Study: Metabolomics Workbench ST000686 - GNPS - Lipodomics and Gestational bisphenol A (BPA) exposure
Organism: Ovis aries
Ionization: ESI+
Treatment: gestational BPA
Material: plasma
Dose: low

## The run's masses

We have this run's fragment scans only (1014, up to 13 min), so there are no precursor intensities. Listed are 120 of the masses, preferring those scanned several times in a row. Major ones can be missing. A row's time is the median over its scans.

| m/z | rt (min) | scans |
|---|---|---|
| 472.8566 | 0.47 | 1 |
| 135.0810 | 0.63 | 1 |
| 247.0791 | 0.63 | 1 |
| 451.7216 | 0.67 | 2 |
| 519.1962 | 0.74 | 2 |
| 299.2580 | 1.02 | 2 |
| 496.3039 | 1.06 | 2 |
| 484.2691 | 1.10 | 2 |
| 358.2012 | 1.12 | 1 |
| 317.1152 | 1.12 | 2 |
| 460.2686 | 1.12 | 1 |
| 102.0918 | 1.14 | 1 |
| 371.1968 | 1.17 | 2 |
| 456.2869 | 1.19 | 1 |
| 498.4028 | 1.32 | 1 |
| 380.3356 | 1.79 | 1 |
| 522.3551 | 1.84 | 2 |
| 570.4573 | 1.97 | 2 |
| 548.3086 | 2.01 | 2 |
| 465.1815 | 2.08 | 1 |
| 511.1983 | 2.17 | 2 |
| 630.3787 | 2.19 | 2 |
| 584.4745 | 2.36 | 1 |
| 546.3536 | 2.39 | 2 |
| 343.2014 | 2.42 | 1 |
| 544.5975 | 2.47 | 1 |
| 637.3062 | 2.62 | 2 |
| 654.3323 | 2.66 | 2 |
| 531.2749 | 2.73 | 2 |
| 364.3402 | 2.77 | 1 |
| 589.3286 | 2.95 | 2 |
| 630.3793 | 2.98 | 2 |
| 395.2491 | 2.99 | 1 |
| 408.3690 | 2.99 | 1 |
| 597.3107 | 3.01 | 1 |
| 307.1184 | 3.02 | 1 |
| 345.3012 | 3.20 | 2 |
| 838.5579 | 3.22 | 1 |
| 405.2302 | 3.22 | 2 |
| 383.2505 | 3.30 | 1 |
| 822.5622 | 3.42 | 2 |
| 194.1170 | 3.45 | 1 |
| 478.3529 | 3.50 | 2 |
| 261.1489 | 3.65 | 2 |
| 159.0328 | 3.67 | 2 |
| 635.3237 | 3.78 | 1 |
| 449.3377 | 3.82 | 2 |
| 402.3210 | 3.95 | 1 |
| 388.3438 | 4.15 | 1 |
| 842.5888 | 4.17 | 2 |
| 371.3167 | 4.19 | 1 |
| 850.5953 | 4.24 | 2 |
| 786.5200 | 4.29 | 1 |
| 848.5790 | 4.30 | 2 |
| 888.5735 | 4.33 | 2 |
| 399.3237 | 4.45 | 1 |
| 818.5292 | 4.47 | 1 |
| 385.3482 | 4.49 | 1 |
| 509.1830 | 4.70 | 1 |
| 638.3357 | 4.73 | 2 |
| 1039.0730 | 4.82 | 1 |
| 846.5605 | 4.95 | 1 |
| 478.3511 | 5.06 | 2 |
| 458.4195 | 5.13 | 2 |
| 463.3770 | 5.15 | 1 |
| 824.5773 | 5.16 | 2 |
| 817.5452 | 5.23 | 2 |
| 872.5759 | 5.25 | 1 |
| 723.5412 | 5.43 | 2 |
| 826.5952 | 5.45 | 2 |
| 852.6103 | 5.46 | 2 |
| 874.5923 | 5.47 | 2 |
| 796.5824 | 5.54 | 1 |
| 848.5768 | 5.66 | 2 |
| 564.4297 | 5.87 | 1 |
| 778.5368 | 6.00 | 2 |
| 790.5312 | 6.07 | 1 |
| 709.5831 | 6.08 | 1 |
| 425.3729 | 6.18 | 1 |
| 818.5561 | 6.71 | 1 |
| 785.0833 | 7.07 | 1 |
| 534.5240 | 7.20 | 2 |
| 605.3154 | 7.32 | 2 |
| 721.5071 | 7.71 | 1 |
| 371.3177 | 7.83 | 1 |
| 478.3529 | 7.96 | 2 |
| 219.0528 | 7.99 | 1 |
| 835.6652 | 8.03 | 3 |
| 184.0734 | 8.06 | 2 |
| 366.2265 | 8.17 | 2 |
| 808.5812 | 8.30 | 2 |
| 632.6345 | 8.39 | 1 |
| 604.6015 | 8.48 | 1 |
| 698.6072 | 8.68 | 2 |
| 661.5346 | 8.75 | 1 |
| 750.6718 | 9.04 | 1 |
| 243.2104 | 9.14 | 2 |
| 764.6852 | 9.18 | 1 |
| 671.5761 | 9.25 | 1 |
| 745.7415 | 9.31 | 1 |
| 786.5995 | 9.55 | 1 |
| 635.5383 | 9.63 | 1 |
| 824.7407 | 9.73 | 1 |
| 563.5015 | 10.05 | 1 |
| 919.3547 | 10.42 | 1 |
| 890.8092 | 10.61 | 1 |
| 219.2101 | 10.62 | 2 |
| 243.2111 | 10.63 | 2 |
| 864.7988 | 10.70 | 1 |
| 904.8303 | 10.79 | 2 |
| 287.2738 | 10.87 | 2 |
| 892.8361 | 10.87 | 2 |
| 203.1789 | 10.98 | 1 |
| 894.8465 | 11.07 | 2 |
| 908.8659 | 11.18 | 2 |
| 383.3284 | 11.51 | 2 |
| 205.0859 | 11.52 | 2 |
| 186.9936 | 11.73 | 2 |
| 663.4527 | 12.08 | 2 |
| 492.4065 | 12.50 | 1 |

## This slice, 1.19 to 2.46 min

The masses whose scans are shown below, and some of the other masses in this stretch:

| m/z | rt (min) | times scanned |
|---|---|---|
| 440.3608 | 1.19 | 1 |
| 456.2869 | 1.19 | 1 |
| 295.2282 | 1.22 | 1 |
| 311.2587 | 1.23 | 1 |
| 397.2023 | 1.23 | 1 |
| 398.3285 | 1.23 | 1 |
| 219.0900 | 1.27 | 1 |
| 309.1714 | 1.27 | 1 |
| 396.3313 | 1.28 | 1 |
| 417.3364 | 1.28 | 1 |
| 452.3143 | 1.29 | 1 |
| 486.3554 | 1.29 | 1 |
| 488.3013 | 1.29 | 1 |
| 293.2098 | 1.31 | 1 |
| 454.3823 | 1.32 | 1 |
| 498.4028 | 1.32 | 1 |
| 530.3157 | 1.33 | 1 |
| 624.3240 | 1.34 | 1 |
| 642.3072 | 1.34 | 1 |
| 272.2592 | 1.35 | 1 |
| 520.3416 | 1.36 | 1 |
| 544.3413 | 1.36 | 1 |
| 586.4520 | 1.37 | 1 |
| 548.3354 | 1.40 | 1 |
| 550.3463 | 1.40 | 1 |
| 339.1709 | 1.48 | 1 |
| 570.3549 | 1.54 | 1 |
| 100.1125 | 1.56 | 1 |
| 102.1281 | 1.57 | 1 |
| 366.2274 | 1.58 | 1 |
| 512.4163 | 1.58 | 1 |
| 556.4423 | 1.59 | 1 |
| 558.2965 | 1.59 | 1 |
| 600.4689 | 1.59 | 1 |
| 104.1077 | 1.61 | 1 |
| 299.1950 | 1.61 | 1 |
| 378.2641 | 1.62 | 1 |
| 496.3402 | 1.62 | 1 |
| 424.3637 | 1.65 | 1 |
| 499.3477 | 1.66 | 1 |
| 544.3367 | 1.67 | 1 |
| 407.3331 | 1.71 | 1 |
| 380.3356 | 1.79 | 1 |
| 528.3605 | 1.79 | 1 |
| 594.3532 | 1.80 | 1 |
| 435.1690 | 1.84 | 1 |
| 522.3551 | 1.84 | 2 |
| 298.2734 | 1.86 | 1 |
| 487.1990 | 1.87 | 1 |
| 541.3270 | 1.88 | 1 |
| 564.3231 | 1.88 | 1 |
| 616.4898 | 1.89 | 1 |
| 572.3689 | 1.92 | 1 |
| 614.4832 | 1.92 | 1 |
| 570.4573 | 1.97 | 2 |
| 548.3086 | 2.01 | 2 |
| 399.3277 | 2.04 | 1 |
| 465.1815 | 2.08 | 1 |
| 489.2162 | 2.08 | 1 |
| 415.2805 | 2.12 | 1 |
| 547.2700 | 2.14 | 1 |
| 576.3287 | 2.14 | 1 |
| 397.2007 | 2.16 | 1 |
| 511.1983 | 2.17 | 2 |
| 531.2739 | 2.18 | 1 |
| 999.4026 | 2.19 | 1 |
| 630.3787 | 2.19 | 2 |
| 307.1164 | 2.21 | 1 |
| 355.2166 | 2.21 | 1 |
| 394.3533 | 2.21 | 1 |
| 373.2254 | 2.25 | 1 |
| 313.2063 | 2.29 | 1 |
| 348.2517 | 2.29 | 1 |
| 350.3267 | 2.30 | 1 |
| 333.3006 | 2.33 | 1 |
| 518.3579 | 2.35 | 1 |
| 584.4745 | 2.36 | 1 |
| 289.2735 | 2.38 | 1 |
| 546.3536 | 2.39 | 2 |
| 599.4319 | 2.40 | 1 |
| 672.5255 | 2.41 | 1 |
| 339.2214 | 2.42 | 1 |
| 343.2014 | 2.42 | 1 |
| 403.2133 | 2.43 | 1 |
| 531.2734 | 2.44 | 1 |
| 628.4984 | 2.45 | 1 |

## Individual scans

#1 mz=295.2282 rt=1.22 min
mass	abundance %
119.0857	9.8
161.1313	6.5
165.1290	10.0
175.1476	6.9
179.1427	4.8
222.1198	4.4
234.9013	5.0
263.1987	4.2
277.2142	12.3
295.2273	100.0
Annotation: Best ion formula, uncertain: C18H31O3+.

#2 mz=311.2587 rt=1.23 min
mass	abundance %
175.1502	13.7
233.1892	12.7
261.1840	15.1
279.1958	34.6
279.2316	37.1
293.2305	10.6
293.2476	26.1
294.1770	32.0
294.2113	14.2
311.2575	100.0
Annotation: Best ion formula, uncertain: C19H35O3+.

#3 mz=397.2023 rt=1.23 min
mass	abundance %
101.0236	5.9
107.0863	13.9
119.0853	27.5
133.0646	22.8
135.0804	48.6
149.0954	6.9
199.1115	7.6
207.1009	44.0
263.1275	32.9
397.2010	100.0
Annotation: Best ion formula, uncertain: C24H29O5+. (p = 0.58).
Annotated peaks: 397.2010 precursor; 263.1275 C15H19O4+; 207.1009 C12H15O3+; 199.1115 C14H15O+; 149.0954 C10H13O+; 135.0804 C9H11O+; 133.0646 C9H9O+; 119.0853 C9H11+; 107.0863 C8H11+; 101.0236 C4H5O3+
Possible structures for C24H30O6 [M+H-H2O]+ (probability): Dimethyldibenzylidene sorbitol, Cc1ccc(C2OC3COC(c4ccc(C)c(C)c4)OC3C(C(O)CO)O2)cc1C (0.10); Cc1cc(C)cc(C2OC3COC(c4cc(C)cc(C)c4)OC3C(C(O)CO)O2)c1 (0.03); other (0.87)

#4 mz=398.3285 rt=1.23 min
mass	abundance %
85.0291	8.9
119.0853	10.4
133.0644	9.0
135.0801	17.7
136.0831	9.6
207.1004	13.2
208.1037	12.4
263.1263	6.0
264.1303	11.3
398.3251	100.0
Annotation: Best ion formula, uncertain: C23H44NO4+. (p = 0.57).
Annotated peaks: 398.3251 precursor; 207.1004 C12H15O3+; 135.0801 C9H11O+; 133.0644 C9H9O+; 119.0853 C9H11+; 85.0291 C4H5O2+

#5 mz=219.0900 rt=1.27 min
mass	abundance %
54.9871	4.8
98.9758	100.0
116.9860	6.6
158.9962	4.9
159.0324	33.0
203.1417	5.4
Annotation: Reads as metal adduct ion. (p = 0.71)

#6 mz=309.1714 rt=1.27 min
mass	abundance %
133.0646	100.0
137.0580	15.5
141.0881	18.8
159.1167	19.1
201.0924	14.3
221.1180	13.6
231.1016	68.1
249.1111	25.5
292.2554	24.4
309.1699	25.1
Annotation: Fragments with one fitting formula: 159.1167 C12H15+.

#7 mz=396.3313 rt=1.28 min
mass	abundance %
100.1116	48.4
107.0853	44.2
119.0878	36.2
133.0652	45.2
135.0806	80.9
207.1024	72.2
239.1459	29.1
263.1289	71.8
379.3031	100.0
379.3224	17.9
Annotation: Mass differences fit NH3 to 379.3031. Fragments with one fitting formula: 107.0853 C8H11+, 100.1116 C6H14N+.

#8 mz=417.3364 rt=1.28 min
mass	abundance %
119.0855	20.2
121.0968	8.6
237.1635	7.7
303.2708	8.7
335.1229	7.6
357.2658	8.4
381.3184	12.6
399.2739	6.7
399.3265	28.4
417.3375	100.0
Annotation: Likely formula C27H44O3 ([M+H]+, ion C27H45O3+).

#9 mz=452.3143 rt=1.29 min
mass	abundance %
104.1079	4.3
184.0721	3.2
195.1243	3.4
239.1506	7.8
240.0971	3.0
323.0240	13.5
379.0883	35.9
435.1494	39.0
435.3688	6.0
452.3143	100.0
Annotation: Best ion formula, uncertain: C22H47NO6P+.

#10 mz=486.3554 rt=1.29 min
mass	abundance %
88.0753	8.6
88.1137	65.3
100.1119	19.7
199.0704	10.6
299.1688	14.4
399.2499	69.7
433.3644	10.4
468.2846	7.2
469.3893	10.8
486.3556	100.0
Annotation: Fragments with one fitting formula: 100.1119 C6H14N+, 88.0753 C4H10NO+.

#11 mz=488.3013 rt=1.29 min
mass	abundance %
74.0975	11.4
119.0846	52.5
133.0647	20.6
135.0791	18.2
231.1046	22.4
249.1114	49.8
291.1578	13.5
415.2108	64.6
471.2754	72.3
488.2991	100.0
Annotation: Best ion formula, uncertain: C28H42NO6+. This scan alone may not settle the call. (p = 0.87).
Annotated peaks: 488.2991 precursor; 471.2754 C28H39O6+ (NH3 lost); 415.2108 C24H31O6+ (C4H11N lost); 291.1578 C17H23O4+; 249.1114 C14H17O4+; 135.0791 C9H11O+; 133.0647 C9H9O+; 119.0846 C9H11+

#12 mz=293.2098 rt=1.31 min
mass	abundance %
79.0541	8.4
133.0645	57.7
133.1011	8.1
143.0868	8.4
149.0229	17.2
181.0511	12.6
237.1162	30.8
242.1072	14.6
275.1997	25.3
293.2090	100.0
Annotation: Best ion formula, uncertain: C18H29O3+. This scan alone may not settle the call. (p = 0.81).
Annotated peaks: 293.2090 precursor; 275.1997 C18H27O2+ (H2O lost); 133.1011 C10H13+; 133.0645 C9H9O+; 79.0541 C6H7+

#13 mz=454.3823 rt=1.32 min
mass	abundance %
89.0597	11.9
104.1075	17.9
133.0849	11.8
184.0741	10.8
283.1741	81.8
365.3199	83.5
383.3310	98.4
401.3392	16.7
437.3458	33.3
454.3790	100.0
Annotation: Fragments with one fitting formula: 104.1075 C5H14NO+, 89.0597 C4H9O2+. Possible markers: 104.1075 (choline).

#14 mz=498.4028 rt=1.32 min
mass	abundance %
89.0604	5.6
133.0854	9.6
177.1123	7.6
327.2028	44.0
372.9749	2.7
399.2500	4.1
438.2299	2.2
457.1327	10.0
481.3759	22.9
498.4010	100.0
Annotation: Likely formula C25H52O8 ([M+NH4]+, ion C25H56NO8+). (p = 0.95). Class: Organooxygen compounds.
Annotated peaks: 498.4010 precursor; 481.3759 C25H53O8+ (NH3 lost); 327.2028 C14H31O8+; 177.1123 C8H17O4+; 133.0854 C6H13O3+; 89.0604 C4H9O2+

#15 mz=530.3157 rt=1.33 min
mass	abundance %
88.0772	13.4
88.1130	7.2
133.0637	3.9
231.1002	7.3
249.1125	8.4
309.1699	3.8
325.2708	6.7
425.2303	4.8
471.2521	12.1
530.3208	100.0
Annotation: Fragments with one fitting formula: 88.1130 C5H14N+.

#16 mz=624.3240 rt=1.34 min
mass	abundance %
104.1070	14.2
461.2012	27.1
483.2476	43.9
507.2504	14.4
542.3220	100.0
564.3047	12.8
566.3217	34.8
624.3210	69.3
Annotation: Mass differences fit C2H4O2 to 564.3047. Fragments with one fitting formula: 104.1070 C5H14NO+.

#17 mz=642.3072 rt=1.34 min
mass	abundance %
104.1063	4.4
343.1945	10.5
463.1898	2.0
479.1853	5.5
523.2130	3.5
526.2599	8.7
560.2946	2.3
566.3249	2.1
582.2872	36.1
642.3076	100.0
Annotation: [2M+NH4]+ of C19H20O4; a weak lead is Benzyl butyl phthalate, CCCCOC(=O)c1ccccc1C(=O)OCc1ccccc1 or something close to it. This ion alone may not settle the call. (p = 0.57).
Annotated peaks: 642.3076 precursor; 582.2872 C36H40NO6+ (C2H4O2 lost); 526.2599 C33H36NO5+; 523.2130 C33H31O6+; 479.1853 C31H27O5+; 463.1898 C31H27O4+; 104.1063 C5H14NO+

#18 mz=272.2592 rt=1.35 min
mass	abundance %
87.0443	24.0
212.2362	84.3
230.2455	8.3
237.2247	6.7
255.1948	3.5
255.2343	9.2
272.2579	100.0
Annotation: Ranked ion formulas (unconfirmed): C16H34NO2+, score 0.71. If right, neutral C16H33NO2, [M+H]+. Assuming C16H34NO2+: fragments: 212.2362 C14H30N+, 87.0443 C4H7O2+.

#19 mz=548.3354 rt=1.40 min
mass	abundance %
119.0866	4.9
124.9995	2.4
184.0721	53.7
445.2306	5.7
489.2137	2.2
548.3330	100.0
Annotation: Best ion formula, uncertain: C27H51NO8P+.
Annotated peaks: 548.3330 precursor; 184.0721 C5H15NO4P+; 124.9995 C2H6O4P+; 119.0866 C9H11+

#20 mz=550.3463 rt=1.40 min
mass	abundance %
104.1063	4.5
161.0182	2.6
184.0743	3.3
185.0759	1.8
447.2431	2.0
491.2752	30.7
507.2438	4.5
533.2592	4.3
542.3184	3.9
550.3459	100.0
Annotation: Mass differences fit C3H9N to 491.2752. Fragments with one fitting formula: 104.1063 C5H14NO+.

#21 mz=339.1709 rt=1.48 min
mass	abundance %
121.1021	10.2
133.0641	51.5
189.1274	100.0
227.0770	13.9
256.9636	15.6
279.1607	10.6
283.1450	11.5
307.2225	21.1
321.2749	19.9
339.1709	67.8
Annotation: Ranked ion formulas (unconfirmed): C20H23N2O3+, score 0.51. If right, neutral C20H22N2O3, [M+H]+. Assuming C20H23N2O3+: assigned product ions: 283.1450 C17H19N2O2+, 189.1274 C13H17O+, 133.0641 C9H9O+, 121.1021 C9H13+.

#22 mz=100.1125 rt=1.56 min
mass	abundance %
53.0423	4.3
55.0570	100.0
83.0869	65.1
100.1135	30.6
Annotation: The ion is C6H14N+. Some main peaks are unassigned, so the spectrum may be mixed.

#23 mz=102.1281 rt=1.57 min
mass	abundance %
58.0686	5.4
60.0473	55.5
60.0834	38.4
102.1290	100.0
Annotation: Best ion formula, uncertain: C6H16N+.

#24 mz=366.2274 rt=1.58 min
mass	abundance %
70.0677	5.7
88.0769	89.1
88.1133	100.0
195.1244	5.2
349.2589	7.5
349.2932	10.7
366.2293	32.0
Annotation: Ranked ion formulas (unconfirmed): C20H32NO5+, score 0.49. Fragments with one fitting formula: 88.1133 C5H14N+, 88.0769 C4H10NO+.

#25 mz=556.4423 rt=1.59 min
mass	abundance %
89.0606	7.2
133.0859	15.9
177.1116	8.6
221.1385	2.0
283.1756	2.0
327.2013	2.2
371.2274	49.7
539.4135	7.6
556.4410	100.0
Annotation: [M+NH4]+ of C28H58O9; probably Octaethylene glycol monododecyl ether, CCCCCCCCCCCCOCCOCCOCCOCCOCCOCCOCCOCCO or a near isomer. (p = 0.71). Class: Organooxygen compounds.
Annotated peaks: 556.4410 precursor; 539.4135 C28H59O9+ (NH3 lost); 371.2274 C16H35O9+; 327.2013 C14H31O8+; 283.1756 C12H27O7+; 221.1385 C10H21O5+; 177.1116 C8H17O4+; 133.0859 C6H13O3+; 89.0606 C4H9O2+

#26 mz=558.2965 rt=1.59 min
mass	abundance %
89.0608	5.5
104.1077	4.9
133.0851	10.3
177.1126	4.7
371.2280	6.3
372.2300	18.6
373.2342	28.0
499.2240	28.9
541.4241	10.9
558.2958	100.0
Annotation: Best ion formula, uncertain: C26H50KNO7P+. This ion alone may not settle the call. (p = 0.54).
Annotated peaks: 558.2958 precursor; 499.2240 C23H41KO7P+ (C3H9N lost); 104.1077 C5H14NO+

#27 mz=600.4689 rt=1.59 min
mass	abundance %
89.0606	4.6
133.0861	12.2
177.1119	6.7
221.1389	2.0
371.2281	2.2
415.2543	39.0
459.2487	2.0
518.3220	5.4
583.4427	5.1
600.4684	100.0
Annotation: [M+NH4]+ of C30H62O10; a weak lead is Polidocanol, CCCCCCCCCCCCOCCOCCOCCOCCOCCOCCOCCOCCOCCO or something close to it. (p = 0.66). Class: Organooxygen compounds.
Annotated peaks: 600.4684 precursor; 583.4427 C30H63O10+ (NH3 lost); 415.2543 C18H39O10+; 371.2281 C16H35O9+; 221.1389 C10H21O5+; 177.1119 C8H17O4+; 133.0861 C6H13O3+; 89.0606 C4H9O2+

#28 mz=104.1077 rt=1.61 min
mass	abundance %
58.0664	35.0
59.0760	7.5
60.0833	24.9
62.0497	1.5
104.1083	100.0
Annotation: [M]+ of C5H14NO, probably Choline, C[N+](C)(C)CCO. (p = 0.84). Class: Organonitrogen compounds. This scan alone may not settle the call.
Annotated peaks: 58.0664 C3H8N+ dimethyliminium
Possible structures for C5H14NO [M]+ (probability): Choline, C[N+](C)(C)CCO (0.84); other (0.16)

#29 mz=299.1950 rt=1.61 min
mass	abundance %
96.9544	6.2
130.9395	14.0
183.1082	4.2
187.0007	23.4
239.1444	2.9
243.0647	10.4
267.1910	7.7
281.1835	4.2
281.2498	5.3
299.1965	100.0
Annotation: Mass differences fit H2O to 281.1835.

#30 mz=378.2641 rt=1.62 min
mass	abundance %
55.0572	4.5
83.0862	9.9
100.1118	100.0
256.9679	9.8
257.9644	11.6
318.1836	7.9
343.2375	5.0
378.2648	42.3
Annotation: Likely formula C22H35NO4 ([M+H]+, ion C22H36NO4+). (p = 0.83). Class: Benzene and substituted derivatives.
Annotated peaks: 378.2648 precursor; 100.1118 C6H14N+; 83.0862 C6H11+
Possible structures for C22H35NO4 [M+H]+ (probability): CCCCCCCCOC(=O)c1ccccc1C(=O)OCCN(CC)CC (0.16); other (0.84)

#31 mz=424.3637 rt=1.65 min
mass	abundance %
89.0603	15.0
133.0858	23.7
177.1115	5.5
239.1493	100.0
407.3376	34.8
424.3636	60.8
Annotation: [M+NH4]+ of C22H46O6; probably Laureth-5, CCCCCCCCCCCCOCCOCCOCCOCCOCCO or a near isomer. (p = 0.78). Class: Organooxygen compounds.
Annotated peaks: 424.3636 precursor; 407.3376 C22H47O6+ (NH3 lost); 239.1493 C10H23O6+

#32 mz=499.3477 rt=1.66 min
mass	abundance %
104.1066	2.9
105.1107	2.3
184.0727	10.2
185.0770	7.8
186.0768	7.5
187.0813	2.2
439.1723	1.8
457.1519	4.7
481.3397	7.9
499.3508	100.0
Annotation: Mass differences fit H2O to 481.3397. Fragments with one fitting formula: 104.1066 C5H14NO+. Possible markers: 104.1066 (choline).

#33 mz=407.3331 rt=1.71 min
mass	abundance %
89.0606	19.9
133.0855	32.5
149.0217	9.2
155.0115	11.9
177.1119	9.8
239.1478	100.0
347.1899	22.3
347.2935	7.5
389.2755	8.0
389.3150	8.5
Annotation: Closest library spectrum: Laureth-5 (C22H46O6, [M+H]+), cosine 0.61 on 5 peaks; too weak to name it. Ranked ion formulas (unconfirmed): C22H47O6+, score 0.20. Fragments with one fitting formula: 89.0606 C4H9O2+. Possible markers: 89.0606 (polyethylene glycol unit).

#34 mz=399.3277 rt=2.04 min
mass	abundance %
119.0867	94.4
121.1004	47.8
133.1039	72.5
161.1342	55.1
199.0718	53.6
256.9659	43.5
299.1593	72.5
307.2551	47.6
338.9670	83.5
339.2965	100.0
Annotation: Fragments with one fitting formula: 119.0867 C9H11+.

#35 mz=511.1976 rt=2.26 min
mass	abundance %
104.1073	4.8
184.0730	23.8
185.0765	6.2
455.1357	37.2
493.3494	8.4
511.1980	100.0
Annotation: Mass differences fit C4H8 to 455.1357. Fragments with one fitting formula: 104.1073 C5H14NO+.

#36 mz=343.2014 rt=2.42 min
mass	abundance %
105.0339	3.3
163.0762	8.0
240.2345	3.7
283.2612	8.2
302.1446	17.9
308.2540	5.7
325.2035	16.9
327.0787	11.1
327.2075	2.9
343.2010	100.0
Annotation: Unassigned.

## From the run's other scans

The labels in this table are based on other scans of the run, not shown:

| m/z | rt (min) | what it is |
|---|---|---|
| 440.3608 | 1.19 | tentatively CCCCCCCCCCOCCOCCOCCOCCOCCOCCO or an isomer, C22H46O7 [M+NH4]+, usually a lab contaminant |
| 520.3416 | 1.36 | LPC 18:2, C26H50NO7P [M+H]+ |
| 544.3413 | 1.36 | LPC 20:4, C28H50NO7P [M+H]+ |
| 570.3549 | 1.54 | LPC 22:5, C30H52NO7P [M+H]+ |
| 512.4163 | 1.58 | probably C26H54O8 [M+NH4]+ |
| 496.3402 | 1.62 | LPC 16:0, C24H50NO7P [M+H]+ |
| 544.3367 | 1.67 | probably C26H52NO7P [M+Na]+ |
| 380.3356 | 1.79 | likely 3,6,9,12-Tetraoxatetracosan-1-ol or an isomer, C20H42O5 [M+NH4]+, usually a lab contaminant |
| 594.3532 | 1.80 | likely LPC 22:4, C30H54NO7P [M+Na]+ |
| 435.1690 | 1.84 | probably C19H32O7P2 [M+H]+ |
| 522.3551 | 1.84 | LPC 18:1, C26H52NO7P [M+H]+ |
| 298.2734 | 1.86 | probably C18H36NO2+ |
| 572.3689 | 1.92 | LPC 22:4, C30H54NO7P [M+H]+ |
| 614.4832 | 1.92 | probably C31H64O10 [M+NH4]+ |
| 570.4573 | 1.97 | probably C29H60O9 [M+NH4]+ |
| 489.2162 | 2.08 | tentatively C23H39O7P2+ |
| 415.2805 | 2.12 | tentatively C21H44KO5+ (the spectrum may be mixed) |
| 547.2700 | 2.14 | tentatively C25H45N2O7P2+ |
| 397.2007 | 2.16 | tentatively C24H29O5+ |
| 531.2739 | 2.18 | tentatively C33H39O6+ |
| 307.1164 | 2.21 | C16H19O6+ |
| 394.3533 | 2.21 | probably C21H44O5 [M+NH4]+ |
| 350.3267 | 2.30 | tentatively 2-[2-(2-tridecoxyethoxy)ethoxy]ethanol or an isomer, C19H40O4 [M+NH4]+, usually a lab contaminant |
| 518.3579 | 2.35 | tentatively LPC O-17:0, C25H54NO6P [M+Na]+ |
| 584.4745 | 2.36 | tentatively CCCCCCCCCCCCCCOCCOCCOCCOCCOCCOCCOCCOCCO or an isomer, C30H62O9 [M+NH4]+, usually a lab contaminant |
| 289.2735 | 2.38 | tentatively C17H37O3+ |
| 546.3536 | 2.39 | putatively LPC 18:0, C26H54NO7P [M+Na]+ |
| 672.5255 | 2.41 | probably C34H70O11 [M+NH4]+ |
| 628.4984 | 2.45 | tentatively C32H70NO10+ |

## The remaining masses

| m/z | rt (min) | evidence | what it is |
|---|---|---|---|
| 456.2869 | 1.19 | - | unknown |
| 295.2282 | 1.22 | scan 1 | tentatively C18H31O3+ |
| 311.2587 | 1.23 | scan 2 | tentatively C19H35O3+ |
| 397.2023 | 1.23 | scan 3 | tentatively C24H29O5+ |
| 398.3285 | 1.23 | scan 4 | tentatively C23H44NO4+ |
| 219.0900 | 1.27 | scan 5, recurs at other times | probably a metal adduct ion (perhaps background, or a peak's tail) |
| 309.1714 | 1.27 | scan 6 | unknown |
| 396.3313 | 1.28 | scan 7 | unknown |
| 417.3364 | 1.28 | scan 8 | probably C27H44O3 [M+H]+ |
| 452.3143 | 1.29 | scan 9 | tentatively C22H47NO6P+ |
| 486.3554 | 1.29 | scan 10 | unknown |
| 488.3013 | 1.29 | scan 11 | tentatively C28H42NO6+ |
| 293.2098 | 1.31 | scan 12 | tentatively C18H29O3+ |
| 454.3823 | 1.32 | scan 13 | unknown |
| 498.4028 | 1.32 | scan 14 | probably C25H52O8 [M+NH4]+ |
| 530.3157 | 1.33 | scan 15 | unknown |
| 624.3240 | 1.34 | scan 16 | unknown |
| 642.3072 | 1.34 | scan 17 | tentatively Benzyl butyl phthalate or an isomer, C19H20O4 [2M+NH4]+, usually a lab contaminant |
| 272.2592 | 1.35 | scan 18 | unknown |
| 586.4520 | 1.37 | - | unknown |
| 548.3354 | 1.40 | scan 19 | tentatively C27H51NO8P+ |
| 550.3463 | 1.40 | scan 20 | unknown |
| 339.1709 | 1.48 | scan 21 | unknown |
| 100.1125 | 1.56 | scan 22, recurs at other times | probably C6H14N+ (the spectrum may be mixed) (perhaps background, or a peak's tail) |
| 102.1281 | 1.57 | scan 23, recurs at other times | tentatively C6H16N+ (perhaps background, or a peak's tail) |
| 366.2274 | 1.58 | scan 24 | unknown |
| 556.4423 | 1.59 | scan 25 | likely Octaethylene glycol monododecyl ether or an isomer, C28H58O9 [M+NH4]+, usually a lab contaminant |
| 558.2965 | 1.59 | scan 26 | tentatively C26H50KNO7P+ |
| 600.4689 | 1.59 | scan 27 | tentatively Polidocanol or an isomer, C30H62O10 [M+NH4]+, usually a lab contaminant |
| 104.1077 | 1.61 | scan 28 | likely Choline, C5H14NO [M]+ |
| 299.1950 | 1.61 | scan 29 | unknown |
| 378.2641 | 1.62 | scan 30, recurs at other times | probably C22H35NO4 [M+H]+ (perhaps background, or a peak's tail) |
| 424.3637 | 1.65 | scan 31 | likely Laureth-5 or an isomer, C22H46O6 [M+NH4]+, usually a lab contaminant |
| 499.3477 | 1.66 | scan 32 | unknown |
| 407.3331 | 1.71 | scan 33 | unknown |
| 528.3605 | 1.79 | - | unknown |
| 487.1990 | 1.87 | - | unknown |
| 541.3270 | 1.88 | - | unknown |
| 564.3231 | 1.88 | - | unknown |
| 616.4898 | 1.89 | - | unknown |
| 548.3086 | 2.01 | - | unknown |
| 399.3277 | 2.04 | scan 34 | unknown |
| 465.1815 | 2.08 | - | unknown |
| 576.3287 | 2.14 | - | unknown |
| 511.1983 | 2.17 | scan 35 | unknown |
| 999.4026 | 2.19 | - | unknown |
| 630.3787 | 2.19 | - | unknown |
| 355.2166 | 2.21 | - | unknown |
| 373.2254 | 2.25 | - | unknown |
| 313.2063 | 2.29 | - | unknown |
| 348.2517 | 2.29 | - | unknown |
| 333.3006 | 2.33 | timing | probably [M+H]+ of the molecule that gives 350.3267 (tentatively 2-[2-(2-tridecoxyethoxy)ethoxy]ethanol or an isomer), usually a lab contaminant |
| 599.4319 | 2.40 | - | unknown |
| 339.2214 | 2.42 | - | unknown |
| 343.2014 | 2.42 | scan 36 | unknown |
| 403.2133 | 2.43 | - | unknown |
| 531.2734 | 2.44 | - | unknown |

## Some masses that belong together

- At 2.30 min, 2 masses probably come from one molecule, tentatively 2-[2-(2-tridecoxyethoxy)ethoxy]ethanol or an isomer (C19H40O4), usually a lab contaminant: 350.3267 [M+NH4]+ and 333.3006 [M+H]+.